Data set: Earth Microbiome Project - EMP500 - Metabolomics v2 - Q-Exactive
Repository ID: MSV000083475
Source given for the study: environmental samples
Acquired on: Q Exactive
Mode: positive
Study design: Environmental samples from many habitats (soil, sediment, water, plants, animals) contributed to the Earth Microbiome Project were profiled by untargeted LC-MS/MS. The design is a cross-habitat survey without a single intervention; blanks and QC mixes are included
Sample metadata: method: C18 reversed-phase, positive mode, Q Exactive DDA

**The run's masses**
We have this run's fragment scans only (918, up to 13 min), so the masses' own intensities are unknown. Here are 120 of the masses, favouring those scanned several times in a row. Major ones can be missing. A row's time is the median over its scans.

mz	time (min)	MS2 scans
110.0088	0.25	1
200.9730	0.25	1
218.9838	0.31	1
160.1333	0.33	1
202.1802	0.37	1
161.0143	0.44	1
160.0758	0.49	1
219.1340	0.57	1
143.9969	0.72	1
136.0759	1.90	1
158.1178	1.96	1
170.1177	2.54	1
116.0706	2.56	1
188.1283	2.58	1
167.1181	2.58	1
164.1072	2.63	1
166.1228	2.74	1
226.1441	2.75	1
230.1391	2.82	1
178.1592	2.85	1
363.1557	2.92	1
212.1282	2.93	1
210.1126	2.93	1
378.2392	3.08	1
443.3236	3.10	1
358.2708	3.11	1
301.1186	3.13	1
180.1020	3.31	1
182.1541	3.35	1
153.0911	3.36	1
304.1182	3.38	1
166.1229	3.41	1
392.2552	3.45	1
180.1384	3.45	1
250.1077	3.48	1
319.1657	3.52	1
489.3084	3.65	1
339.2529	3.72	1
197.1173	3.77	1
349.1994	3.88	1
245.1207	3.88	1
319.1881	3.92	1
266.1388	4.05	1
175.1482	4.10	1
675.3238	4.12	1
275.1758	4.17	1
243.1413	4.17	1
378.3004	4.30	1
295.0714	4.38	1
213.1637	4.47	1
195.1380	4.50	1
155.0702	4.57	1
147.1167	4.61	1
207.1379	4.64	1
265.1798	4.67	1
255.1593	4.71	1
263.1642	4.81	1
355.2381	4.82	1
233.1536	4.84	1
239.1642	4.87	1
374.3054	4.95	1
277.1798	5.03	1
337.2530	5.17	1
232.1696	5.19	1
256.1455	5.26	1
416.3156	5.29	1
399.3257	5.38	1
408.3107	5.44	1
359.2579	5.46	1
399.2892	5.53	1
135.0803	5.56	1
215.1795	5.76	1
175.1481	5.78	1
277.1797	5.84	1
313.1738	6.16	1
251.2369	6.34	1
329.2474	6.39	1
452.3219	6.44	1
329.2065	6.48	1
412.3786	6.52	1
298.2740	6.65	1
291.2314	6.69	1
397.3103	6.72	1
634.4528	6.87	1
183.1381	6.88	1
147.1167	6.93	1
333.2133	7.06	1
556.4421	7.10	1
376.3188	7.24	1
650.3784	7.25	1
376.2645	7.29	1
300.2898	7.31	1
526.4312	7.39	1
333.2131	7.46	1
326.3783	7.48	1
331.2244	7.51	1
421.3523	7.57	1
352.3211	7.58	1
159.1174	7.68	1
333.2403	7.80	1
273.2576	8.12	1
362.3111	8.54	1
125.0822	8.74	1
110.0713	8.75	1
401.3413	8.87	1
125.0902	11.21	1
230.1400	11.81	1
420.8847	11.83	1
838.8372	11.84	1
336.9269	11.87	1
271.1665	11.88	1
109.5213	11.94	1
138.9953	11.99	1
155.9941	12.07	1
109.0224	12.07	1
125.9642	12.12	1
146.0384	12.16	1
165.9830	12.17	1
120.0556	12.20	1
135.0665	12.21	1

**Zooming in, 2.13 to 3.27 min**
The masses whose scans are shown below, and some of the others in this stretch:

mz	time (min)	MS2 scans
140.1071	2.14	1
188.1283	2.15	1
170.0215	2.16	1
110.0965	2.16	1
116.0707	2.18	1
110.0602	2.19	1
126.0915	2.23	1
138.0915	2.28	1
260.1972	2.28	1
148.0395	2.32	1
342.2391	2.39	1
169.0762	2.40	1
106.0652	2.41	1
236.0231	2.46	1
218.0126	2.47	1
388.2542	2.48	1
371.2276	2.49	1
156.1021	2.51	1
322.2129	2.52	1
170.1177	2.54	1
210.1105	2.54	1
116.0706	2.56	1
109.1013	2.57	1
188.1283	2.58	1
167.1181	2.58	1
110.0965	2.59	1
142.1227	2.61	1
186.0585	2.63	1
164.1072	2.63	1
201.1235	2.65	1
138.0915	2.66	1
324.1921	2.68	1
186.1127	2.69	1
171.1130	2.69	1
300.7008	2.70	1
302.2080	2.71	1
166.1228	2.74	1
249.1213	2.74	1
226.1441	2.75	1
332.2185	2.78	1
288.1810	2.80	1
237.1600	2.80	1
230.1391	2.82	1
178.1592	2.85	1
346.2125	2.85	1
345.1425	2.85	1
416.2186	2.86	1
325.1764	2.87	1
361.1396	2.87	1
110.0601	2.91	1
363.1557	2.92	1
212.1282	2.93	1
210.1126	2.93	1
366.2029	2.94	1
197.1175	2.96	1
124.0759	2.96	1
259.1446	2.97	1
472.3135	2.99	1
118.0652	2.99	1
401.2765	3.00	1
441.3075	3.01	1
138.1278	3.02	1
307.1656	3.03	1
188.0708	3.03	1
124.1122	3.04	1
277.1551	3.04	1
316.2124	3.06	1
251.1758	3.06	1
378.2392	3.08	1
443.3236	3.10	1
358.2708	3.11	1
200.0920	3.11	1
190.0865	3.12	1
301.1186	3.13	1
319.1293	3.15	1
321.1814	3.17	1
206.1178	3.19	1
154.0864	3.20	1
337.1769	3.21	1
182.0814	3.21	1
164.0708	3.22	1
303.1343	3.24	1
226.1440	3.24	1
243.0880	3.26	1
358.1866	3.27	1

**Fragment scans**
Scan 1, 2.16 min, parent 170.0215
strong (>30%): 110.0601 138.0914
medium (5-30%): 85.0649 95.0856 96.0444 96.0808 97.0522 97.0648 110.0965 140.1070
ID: The ion is C8H5NNaO2+. This ion alone may not settle the call. Much of the strong signal is not assigned to this ion.

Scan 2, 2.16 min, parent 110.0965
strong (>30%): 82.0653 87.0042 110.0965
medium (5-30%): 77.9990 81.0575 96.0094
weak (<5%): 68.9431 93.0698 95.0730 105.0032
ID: C7H12N+; most likely C7H11N as [M+H]+. No structure assigned.

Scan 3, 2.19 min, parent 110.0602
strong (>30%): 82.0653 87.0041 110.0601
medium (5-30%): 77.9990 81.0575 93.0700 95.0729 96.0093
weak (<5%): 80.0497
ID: Best ion formula, uncertain: C6H8NO+.
Peak assignments:
80.0497 C5H6N+ loss of CH2O
82.0653 C5H8N+ loss of CO
110.0601 C6H8NO+ (precursor)

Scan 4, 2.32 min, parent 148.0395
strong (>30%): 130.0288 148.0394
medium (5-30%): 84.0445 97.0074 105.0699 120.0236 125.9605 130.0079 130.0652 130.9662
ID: C8H6NO2+; most likely C8H5NO2 as [M+H]+. No structure assigned.

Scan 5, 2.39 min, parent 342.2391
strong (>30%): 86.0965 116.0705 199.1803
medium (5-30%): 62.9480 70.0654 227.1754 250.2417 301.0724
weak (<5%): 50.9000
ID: [M+H]+ of C17H31N3O4; a weak lead is Ile-Ile-Pro, CCC(C)C(N)C(=O)NC(C(=O)N1CCCC1C(=O)O)C(C)CC or something close to it. Likely class: Carboxylic acids and derivatives.
Peak assignments:
70.0654 C4H8N+
86.0965 C5H12N+
116.0705 C5H10NO2+
199.1803 C11H23N2O+
227.1754 C12H23N2O2+
Possible structures for C17H31N3O4 [M+H]+ (probability):
25% Ile-Ile-Pro, CCC(C)C(N)C(=O)NC(C(=O)N1CCCC1C(=O)O)C(C)CC
8% Ile-Leu-Pro, CCC(C)C(N)C(=O)NC(CC(C)C)C(=O)N1CCCC1C(=O)O
5% Leu-Ile-Pro, CCC(C)C(NC(=O)C(N)CC(C)C)C(=O)N1CCCC1C(=O)O
5% Leu-Leu-Pro, CC(C)CC(N)C(=O)NC(CC(C)C)C(=O)N1CCCC1C(=O)O
57% not listed

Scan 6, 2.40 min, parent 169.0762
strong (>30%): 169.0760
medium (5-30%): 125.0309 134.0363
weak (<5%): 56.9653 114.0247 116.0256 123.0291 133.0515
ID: Best ion formula, uncertain: C11H9N2+. This ion alone may not settle the call.

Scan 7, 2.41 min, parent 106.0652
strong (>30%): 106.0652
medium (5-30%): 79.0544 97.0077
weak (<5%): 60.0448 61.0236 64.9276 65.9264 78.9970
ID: The ion is C7H8N+.

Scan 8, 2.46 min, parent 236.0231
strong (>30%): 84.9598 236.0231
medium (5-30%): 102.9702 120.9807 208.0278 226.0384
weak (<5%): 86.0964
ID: Reads as calcium adduct ion (CaC9H10NO4+).

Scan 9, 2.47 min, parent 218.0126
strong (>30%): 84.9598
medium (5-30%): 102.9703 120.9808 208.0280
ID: Reads as inorganic or metal-containing ion.

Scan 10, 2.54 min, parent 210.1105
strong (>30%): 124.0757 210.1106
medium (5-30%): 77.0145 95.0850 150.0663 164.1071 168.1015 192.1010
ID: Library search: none. No confident formula. Losses from the precursor: H2O to 192.1010. Small ions: 124.0757 C7H10NO+.

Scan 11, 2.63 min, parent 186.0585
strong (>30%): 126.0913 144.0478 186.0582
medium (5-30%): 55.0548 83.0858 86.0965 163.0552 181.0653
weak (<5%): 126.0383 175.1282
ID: C8H12NO2S+; most likely C8H11NO2S as [M+H]+. No structure assigned.
Peak assignments:
55.0548 C4H7+
83.0858 C6H11+
86.0965 C5H12N+ loss of C3O2S
126.0913 C7H12NO+ loss of COS
144.0478 C6H10NOS+ loss of C2H2O
186.0582 C8H12NO2S+ (precursor)
Possible structures for C8H11NO2S [M+H]+ (probability):
16% CC(=O)OCCc1scnc1C
84% not listed

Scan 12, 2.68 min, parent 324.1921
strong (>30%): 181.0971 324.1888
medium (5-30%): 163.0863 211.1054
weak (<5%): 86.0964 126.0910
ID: Best ion formula, uncertain: C16H26N3O4+. A better scan would help confirm this.
Peak assignments:
86.0964 C5H12N+
126.0910 C7H12NO+
163.0863 C9H11N2O+
181.0971 C9H13N2O2+
324.1888 C16H26N3O4+ (precursor)

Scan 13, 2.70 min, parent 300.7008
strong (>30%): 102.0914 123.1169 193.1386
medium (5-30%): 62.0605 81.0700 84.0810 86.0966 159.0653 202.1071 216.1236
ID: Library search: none. No confident formula. Small ions: 86.0966 C5H12N+, 84.0810 C5H10N+, 81.0700 C6H9+, 62.0605 C2H8NO+.

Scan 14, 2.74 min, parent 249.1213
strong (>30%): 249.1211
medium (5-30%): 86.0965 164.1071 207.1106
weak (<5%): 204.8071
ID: Best ion formula, uncertain: C11H18N2NaO3+. This ion alone may not settle the call.
Peak assignments:
86.0965 C5H12N+
164.1071 C10H14NO+ loss of CH4NNaO2
207.1106 C9H16N2NaO2+ loss of C2H2O
249.1211 C11H18N2NaO3+ (precursor)

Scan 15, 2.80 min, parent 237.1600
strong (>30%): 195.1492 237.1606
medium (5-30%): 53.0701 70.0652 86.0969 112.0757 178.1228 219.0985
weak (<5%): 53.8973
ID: C13H21N2O2+; most likely C13H20N2O2 as [M+H]+. No structure assigned.
Peak assignments:
70.0652 C4H8N+
86.0969 C5H12N+
112.0757 C6H10NO+
178.1228 C11H16NO+ loss of C2H5NO
195.1492 C11H19N2O+ loss of C2H2O
237.1606 C13H21N2O2+ (precursor)
Possible structures for C13H20N2O2 [M+H]+ (probability):
8% CC(=O)N1CCCC1c1nc(C(C)(C)C)co1 (in silico)
4% CC(=O)N1C=C(C2CCCN2C(C)=O)CCC1
88% not listed

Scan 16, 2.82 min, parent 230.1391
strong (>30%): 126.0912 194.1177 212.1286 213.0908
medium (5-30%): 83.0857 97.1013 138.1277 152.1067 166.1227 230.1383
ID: C11H20NO4+; most likely C11H19NO4 as [M+H]+. No structure assigned.
Peak assignments:
83.0857 C6H11+
97.1013 C7H13+
126.0912 C7H12NO+
138.1277 C9H16N+ loss of C2H4O4
152.1067 C9H14NO+ loss of C2H6O3
166.1227 C10H16NO+ loss of CH2O2 + H2O
194.1177 C11H16NO2+ loss of 2 H2O
212.1286 C11H18NO3+ loss of H2O
230.1383 C11H20NO4+ (precursor)

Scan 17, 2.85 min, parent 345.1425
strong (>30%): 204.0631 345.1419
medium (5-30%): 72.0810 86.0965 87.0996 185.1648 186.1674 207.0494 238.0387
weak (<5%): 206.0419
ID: Best ion formula, uncertain: C16H22N2NaO5+. A better scan would help confirm this.
Peak assignments:
72.0810 C4H10N+
86.0965 C5H12N+
204.0631 C9H11NNaO3+
206.0419 C8H9NNaO4+
207.0494 C8H10NNaO4+•
345.1419 C16H22N2NaO5+ (precursor)

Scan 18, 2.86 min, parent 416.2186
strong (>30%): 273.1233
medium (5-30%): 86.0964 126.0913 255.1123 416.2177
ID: Best ion formula, uncertain: C22H30N3O5+.
Peak assignments:
86.0964 C5H12N+
126.0913 C7H12NO+
255.1123 C15H15N2O2+
273.1233 C15H17N2O3+
416.2177 C22H30N3O5+ (precursor)

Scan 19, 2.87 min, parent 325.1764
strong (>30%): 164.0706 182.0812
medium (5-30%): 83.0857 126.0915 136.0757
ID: Best ion formula, uncertain: C16H25N2O5+. This spectrum alone may not be enough to confirm it.
Peak assignments:
83.0857 C6H11+
126.0915 C7H12NO+
136.0757 C8H10NO+
164.0706 C9H10NO2+
182.0812 C9H12NO3+

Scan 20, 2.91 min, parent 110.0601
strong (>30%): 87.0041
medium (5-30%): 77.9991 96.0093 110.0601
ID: Best ion formula, uncertain: C6H8NO+. A better scan would help confirm this. Much of the strong signal is not assigned to this ion.

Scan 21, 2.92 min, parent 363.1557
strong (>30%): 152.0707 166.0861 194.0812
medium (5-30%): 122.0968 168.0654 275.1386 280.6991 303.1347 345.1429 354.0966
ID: Best ion formula, uncertain: C18H23N2O6+.
Peak assignments:
122.0968 C8H12N+
152.0707 C8H10NO2+
166.0861 C9H12NO2+
168.0654 C8H10NO3+
194.0812 C10H12NO3+
275.1386 C15H19N2O3+ loss of C3H4O3
303.1347 C16H19N2O4+ loss of C2H4O2

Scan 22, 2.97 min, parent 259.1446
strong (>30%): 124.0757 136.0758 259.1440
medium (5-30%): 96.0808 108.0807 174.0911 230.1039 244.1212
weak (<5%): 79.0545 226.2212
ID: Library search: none. Formula candidates: C15H19N2O2+ 0.76. The first would be C15H18N2O2 as [M+H]+. Under C15H19N2O2+: fragment formulas: 174.0911 C11H12NO+, 136.0758 C8H10NO+, 124.0757 C7H10NO+, 108.0807 C7H10N+, 96.0808 C6H10N+, 79.0545 C6H7+.

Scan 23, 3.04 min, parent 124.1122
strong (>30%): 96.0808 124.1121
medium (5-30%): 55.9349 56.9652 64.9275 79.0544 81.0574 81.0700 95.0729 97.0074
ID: C8H14N+; most likely C8H13N as [M+H]+. No structure assigned.
Peak assignments:
79.0544 C6H7+ loss of C2H7N
81.0700 C6H9+ loss of C2H5N
96.0808 C6H10N+ loss of C2H4
124.1121 C8H14N+ (precursor)

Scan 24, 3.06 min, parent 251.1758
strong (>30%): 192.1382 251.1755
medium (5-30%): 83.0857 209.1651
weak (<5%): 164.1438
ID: Best ion formula, uncertain: C14H23N2O2+.
Peak assignments:
83.0857 C6H11+
164.1438 C11H18N+ loss of C3H5NO2
192.1382 C12H18NO+ loss of C2H5NO
209.1651 C12H21N2O+ loss of C2H2O
251.1755 C14H23N2O2+ (precursor)
Possible structures for C14H22N2O2 [M+H]+ (probability):
5% CC(=O)NCC1C(C)CC2C1CC(=O)N2C1CC1
4% N-(6-acetamidocyclodeca-3,8-dien-1-yl)acetamide, CC(=O)NC1CC=CCC(NC(C)=O)CC=CC1
4% N-(3-acetamido-1-adamantyl)acetamide, CC(=O)NC12CC3CC(C1)CC(NC(C)=O)(C3)C2
3% CC(=O)N1CCC2CC(=O)N(C3CC3)CCC2C1
84% not listed

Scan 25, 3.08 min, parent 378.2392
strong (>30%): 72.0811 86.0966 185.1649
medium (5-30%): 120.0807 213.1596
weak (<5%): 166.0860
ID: C20H32N3O4+; most likely C20H31N3O4 as [M+H]+. No structure assigned. Likely class: Polypeptides.
Peak assignments:
72.0811 C4H10N+
86.0966 C5H12N+
120.0807 C8H10N+
166.0860 C9H12NO2+
185.1649 C10H21N2O+
213.1596 C11H21N2O2+
Possible structures for C20H31N3O4 [M+H]+ (probability):
44% Ile-Val-Phe, CCC(C)C(N)C(=O)NC(C(=O)NC(Cc1ccccc1)C(=O)O)C(C)C
4% Leu-Val-Phe, CC(C)CC(N)C(=O)NC(C(=O)NC(Cc1ccccc1)C(=O)O)C(C)C
3% Val-Ile-Phe, CCC(C)C(NC(=O)C(N)C(C)C)C(=O)NC(Cc1ccccc1)C(=O)O
49% not listed

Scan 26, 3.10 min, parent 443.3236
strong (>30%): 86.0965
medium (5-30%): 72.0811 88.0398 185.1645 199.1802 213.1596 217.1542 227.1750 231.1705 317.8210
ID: C22H43N4O5+; most likely C22H42N4O5 as [M+H]+. No structure assigned. Likely class: Polypeptides.
Peak assignments:
72.0811 C4H10N+
86.0965 C5H12N+
88.0398 C3H6NO2+
185.1645 C10H21N2O+
199.1802 C11H23N2O+
213.1596 C11H21N2O2+
217.1542 C10H21N2O3+
227.1750 C12H23N2O2+
231.1705 C11H23N2O3+
Possible structures for C22H42N4O5 [M+H]+ (probability):
20% CCC(C)C(N)C(=O)NC(C(=O)NC(C(=O)NC(C(=O)O)C(C)C)C(C)C)C(C)CC
7% CCC(C)C(NC(=O)C(N)CC(C)C)C(=O)NC(C(=O)NC(C(=O)O)C(C)C)C(C)C (in silico)
4% CCC(C)C(N)C(=O)NC(CC(C)C)C(=O)NC(C(=O)NC(C(=O)O)C(C)C)C(C)C (in silico)
69% not listed

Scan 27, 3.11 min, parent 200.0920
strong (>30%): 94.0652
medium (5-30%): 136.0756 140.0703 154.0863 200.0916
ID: C9H14NO4+; most likely C9H13NO4 as [M+H]+. No structure assigned.
Peak assignments:
94.0652 C6H8N+
136.0756 C8H10NO+ loss of CH2O2 + H2O
140.0703 C7H10NO2+ loss of C2H4O2
154.0863 C8H12NO2+ loss of CH2O2
200.0916 C9H14NO4+ (precursor)

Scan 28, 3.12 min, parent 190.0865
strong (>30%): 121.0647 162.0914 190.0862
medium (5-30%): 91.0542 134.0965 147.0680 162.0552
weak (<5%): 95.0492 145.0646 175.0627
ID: The ion is C11H12NO2+.
Peak assignments:
91.0542 C7H7+ loss of C4H5NO2
95.0492 C6H7O+ loss of C5H5NO
121.0647 C8H9O+ loss of C3H3NO
134.0965 C9H12N+ loss of C2O2
145.0646 C10H9O+ loss of CH3NO
147.0680 C9H9NO+•
162.0552 C9H8NO2+ loss of C2H4
162.0914 C10H12NO+ loss of CO
190.0862 C11H12NO2+ (precursor)

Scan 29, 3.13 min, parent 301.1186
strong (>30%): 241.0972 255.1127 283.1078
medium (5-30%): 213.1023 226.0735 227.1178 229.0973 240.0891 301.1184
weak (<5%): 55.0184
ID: C16H17N2O4+; most likely C16H16N2O4 as [M+H]+. No structure assigned.
Peak assignments:
55.0184 C3H3O+
213.1023 C13H13N2O+ loss of C3H4O3
226.0735 C13H10N2O2+•
227.1178 C14H15N2O+ loss of C2H2O3
229.0973 C13H13N2O2+ loss of C3H4O2
240.0891 C14H12N2O2+•
241.0972 C14H13N2O2+ loss of C2H4O2
255.1127 C15H15N2O2+ loss of CH2O2
283.1078 C16H15N2O3+ loss of H2O
301.1184 C16H17N2O4+ (precursor)
Possible structures for C16H16N2O4 [M+H]+ (probability):
16% C=CC1=C(C)C(=CC2=NC(=O)C(CCC(=O)O)=C2C)NC1=O
84% not listed

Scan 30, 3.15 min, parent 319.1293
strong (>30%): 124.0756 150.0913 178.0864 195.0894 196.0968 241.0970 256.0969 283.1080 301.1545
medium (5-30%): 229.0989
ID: C16H19N2O5+; most likely C16H18N2O5 as [M+H]+. No structure assigned.
Peak assignments:
124.0756 C7H10NO+
150.0913 C9H12NO+
178.0864 C10H12NO2+
195.0894 C10H13NO3+•
196.0968 C10H14NO3+
241.0970 C14H13N2O2+ loss of C2H6O3
256.0969 C15H14NO3+ loss of CH5NO2
283.1080 C16H15N2O3+ loss of 2 H2O
Possible structures for C16H18N2O5 [M+H]+ (probability):
14% C=CC1=C(C)C(=O)NC1(O)C=C1NC(=O)C(CCC(=O)O)=C1C
4% C=CC1=C(C)C(O)(C=C2NC(=O)C(CCC(=O)O)=C2C)NC1=O
4% C=CC1=C(C)C(=O)NC1=CC1(O)NC(=O)C(CCC(=O)O)=C1C
78% not listed

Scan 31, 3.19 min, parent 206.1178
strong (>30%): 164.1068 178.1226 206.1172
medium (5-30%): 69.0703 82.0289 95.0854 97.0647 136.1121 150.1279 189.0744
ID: The ion is C12H16NO2+.
Peak assignments:
69.0703 C5H9+
82.0289 C4H4NO+
95.0854 C7H11+
97.0647 C6H9O+
136.1121 C9H14N+ loss of C3H2O2
150.1279 C10H16N+ loss of C2O2
164.1068 C10H14NO+ loss of C2H2O
178.1226 C11H16NO+ loss of CO
206.1172 C12H16NO2+ (precursor)

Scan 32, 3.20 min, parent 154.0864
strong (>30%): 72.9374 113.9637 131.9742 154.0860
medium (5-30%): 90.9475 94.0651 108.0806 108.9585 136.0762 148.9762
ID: The ion is C8H12NO2+. A better scan would help confirm this. Much of the strong signal is not assigned to this ion.

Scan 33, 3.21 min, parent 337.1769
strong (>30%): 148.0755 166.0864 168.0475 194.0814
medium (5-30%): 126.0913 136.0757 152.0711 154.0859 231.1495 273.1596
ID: C17H25N2O5+; most likely C17H24N2O5 as [M+H]+. No structure assigned.
Peak assignments:
126.0913 C7H12NO+
136.0757 C8H10NO+
148.0755 C9H10NO+
152.0711 C8H10NO2+
154.0859 C8H12NO2+
166.0864 C9H12NO2+
194.0814 C10H12NO3+
231.1495 C14H19N2O+
273.1596 C16H21N2O2+ loss of CH2O2 + H2O

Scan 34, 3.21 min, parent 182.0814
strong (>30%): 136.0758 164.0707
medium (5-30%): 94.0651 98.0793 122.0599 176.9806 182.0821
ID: C9H12NO3+; most likely C9H11NO3 as [M+H]+. No structure assigned.
Peak assignments:
94.0651 C6H8N+ loss of C3H4O3
122.0599 C7H8NO+ loss of C2H4O2
136.0758 C8H10NO+ loss of CH2O2
164.0707 C9H10NO2+ loss of H2O
182.0821 C9H12NO3+ (precursor)

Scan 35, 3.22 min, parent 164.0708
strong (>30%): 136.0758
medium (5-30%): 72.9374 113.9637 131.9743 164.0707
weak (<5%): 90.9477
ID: Appears at about the same time as scan 34, and the two masses fit one molecule, C9H11NO3, as [M+H]+ there and [M+H-H2O]+ here. So this ion is probably C9H10NO2+.
Peak assignments:
136.0758 C8H10NO+ loss of CO
164.0707 C9H10NO2+ (precursor)
Possible structures for C9H11NO3 [M+H-H2O]+ (probability):
15% Tyrosine, NC(Cc1ccc(O)cc1)C(=O)O
5% 2-(2-imino-6-oxocyclohexylidene)propanoic acid, CC(C(=O)O)=C1C(=N)CCCC1=O
4% CC(=O)c1c(CO)cnc(C)c1O
3% 3-Hydroxyphenylalanine, NC(Cc1cccc(O)c1)C(=O)O
73% not listed

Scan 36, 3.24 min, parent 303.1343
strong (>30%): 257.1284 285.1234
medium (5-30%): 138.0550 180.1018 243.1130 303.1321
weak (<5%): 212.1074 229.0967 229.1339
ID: C16H19N2O4+; most likely C16H18N2O4 as [M+H]+. No structure assigned.
Peak assignments:
138.0550 C7H8NO2+
180.1018 C10H14NO2+
212.1074 C14H14NO+ loss of C2H5NO3
229.0967 C13H13N2O2+ loss of C3H6O2
229.1339 C14H17N2O+ loss of C2H2O3
243.1130 C14H15N2O2+ loss of C2H4O2
257.1284 C15H17N2O2+ loss of CH2O2
285.1234 C16H17N2O3+ loss of H2O
303.1321 C16H19N2O4+ (precursor)
Possible structures for C16H18N2O4 [M+H]+ (probability):
38% C=CC1=C(C)C(=CC2=C(C)C(CCC(=O)O)C(=O)N2)NC1=O
35% C=CC1=C(C)C(=O)NC1=CC1=C(C)C(CCC(=O)O)C(=O)N1
27% not listed

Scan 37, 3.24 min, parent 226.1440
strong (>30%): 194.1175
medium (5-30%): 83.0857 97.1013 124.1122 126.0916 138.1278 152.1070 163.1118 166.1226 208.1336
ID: C12H20NO3+; most likely C12H19NO3 as [M+H]+. No structure assigned.
Peak assignments:
83.0857 C6H11+
97.1013 C7H13+
124.1122 C8H14N+
126.0916 C7H12NO+
138.1278 C9H16N+ loss of C3H4O3
152.1070 C9H14NO+ loss of C3H6O2
163.1118 C11H15O+ loss of CH5NO2
166.1226 C10H16NO+ loss of C2H4O2
194.1175 C11H16NO2+ loss of CH4O
208.1336 C12H18NO2+ loss of H2O

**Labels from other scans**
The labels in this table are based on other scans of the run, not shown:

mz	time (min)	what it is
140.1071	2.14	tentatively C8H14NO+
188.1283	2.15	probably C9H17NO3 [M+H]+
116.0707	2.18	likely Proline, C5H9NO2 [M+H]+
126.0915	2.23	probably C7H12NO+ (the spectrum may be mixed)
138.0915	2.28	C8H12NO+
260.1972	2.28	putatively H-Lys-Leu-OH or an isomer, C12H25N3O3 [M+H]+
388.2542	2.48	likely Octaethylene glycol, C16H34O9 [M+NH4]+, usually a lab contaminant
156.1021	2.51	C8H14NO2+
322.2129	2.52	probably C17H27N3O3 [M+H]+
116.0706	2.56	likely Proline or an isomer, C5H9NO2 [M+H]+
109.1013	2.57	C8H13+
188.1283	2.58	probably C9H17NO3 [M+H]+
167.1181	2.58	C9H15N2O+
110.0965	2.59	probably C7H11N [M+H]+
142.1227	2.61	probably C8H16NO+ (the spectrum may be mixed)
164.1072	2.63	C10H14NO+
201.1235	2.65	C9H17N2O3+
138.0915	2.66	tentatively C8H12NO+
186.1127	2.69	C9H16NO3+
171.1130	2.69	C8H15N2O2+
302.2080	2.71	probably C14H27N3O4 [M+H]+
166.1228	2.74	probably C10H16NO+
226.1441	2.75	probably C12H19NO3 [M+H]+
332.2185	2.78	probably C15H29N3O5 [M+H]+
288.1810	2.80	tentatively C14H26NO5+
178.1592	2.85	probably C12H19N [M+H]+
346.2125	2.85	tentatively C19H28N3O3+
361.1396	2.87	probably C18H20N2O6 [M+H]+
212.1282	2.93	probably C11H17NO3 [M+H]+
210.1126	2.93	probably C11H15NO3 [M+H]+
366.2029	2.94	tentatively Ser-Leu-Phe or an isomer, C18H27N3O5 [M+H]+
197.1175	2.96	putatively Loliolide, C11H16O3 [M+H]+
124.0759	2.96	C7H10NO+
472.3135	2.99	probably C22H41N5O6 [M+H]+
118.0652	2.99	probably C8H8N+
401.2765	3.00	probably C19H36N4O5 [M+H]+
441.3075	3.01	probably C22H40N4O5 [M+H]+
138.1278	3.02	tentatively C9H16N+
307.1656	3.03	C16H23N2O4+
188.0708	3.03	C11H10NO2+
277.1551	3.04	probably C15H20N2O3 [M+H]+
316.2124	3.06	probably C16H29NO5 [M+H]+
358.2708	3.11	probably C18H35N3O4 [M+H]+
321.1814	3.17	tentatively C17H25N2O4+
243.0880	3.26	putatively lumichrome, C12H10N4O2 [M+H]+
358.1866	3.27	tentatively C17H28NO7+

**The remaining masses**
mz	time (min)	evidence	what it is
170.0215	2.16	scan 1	probably C8H5NNaO2+ (the spectrum may be mixed)
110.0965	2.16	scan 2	probably C7H11N [M+H]+
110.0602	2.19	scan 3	tentatively C6H8NO+
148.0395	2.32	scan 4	probably C8H5NO2 [M+H]+
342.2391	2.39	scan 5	tentatively Ile-Ile-Pro or an isomer, C17H31N3O4 [M+H]+
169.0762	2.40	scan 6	tentatively C11H9N2+
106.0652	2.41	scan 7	probably C7H8N+
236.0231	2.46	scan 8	probably a calcium adduct ion
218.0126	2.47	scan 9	probably an inorganic or metal-containing ion
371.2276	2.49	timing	probably [M+H]+ of the molecule that gives 388.2542 (likely Octaethylene glycol), usually a lab contaminant
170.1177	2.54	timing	probably [M+H-H2O]+ of the molecule that gives 188.1283 (C9H17NO3)
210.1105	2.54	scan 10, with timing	probably [M+Na]+ of the molecule that gives 188.1283 (C9H17NO3)
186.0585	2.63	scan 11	probably C8H11NO2S [M+H]+
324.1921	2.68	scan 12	tentatively C16H26N3O4+
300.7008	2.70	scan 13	unknown
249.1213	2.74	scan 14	tentatively C11H18N2NaO3+
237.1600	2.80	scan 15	probably C13H20N2O2 [M+H]+
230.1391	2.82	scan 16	probably C11H19NO4 [M+H]+
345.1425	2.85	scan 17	tentatively C16H22N2NaO5+
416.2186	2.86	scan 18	tentatively C22H30N3O5+
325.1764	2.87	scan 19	tentatively C16H25N2O5+
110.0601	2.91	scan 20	tentatively C6H8NO+ (the spectrum may be mixed)
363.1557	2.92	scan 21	tentatively C18H23N2O6+
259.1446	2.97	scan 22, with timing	probably [M+H-H2O]+ of the molecule that gives 277.1551 (C15H20N2O3)
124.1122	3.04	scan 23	probably C8H13N [M+H]+
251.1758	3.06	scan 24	tentatively C14H23N2O2+
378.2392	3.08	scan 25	probably C20H31N3O4 [M+H]+
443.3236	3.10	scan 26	probably C22H42N4O5 [M+H]+
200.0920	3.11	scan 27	probably C9H13NO4 [M+H]+
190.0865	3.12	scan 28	C11H12NO2+
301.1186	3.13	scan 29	probably C16H16N2O4 [M+H]+
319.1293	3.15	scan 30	probably C16H18N2O5 [M+H]+
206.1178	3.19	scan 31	C12H16NO2+
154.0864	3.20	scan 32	probably C8H12NO2+ (the spectrum may be mixed)
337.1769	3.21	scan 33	probably C17H24N2O5 [M+H]+
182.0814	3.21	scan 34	probably C9H11NO3 [M+H]+
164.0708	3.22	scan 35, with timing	probably [M+H-H2O]+ of the molecule that gives 182.0814 (C9H11NO3)
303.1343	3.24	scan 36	probably C16H18N2O4 [M+H]+
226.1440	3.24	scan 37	probably C12H19NO3 [M+H]+

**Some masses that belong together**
- At 2.48 min, 2 masses probably come from one molecule, likely Octaethylene glycol (C16H34O9), usually a lab contaminant: 388.2542 [M+NH4]+ and 371.2276 [M+H]+.
- At 2.58 min, 3 masses probably come from one molecule, C9H17NO3: 188.1283 [M+H]+, 210.1105 [M+Na]+ and 170.1177 [M+H-H2O]+.
- At 3.04 min, 2 masses probably come from one molecule, C15H20N2O3: 277.1551 [M+H]+ and 259.1446 [M+H-H2O]+.
- At 3.21 min, 2 masses probably come from one molecule, C9H11NO3: 182.0814 [M+H]+ and 164.0708 [M+H-H2O]+.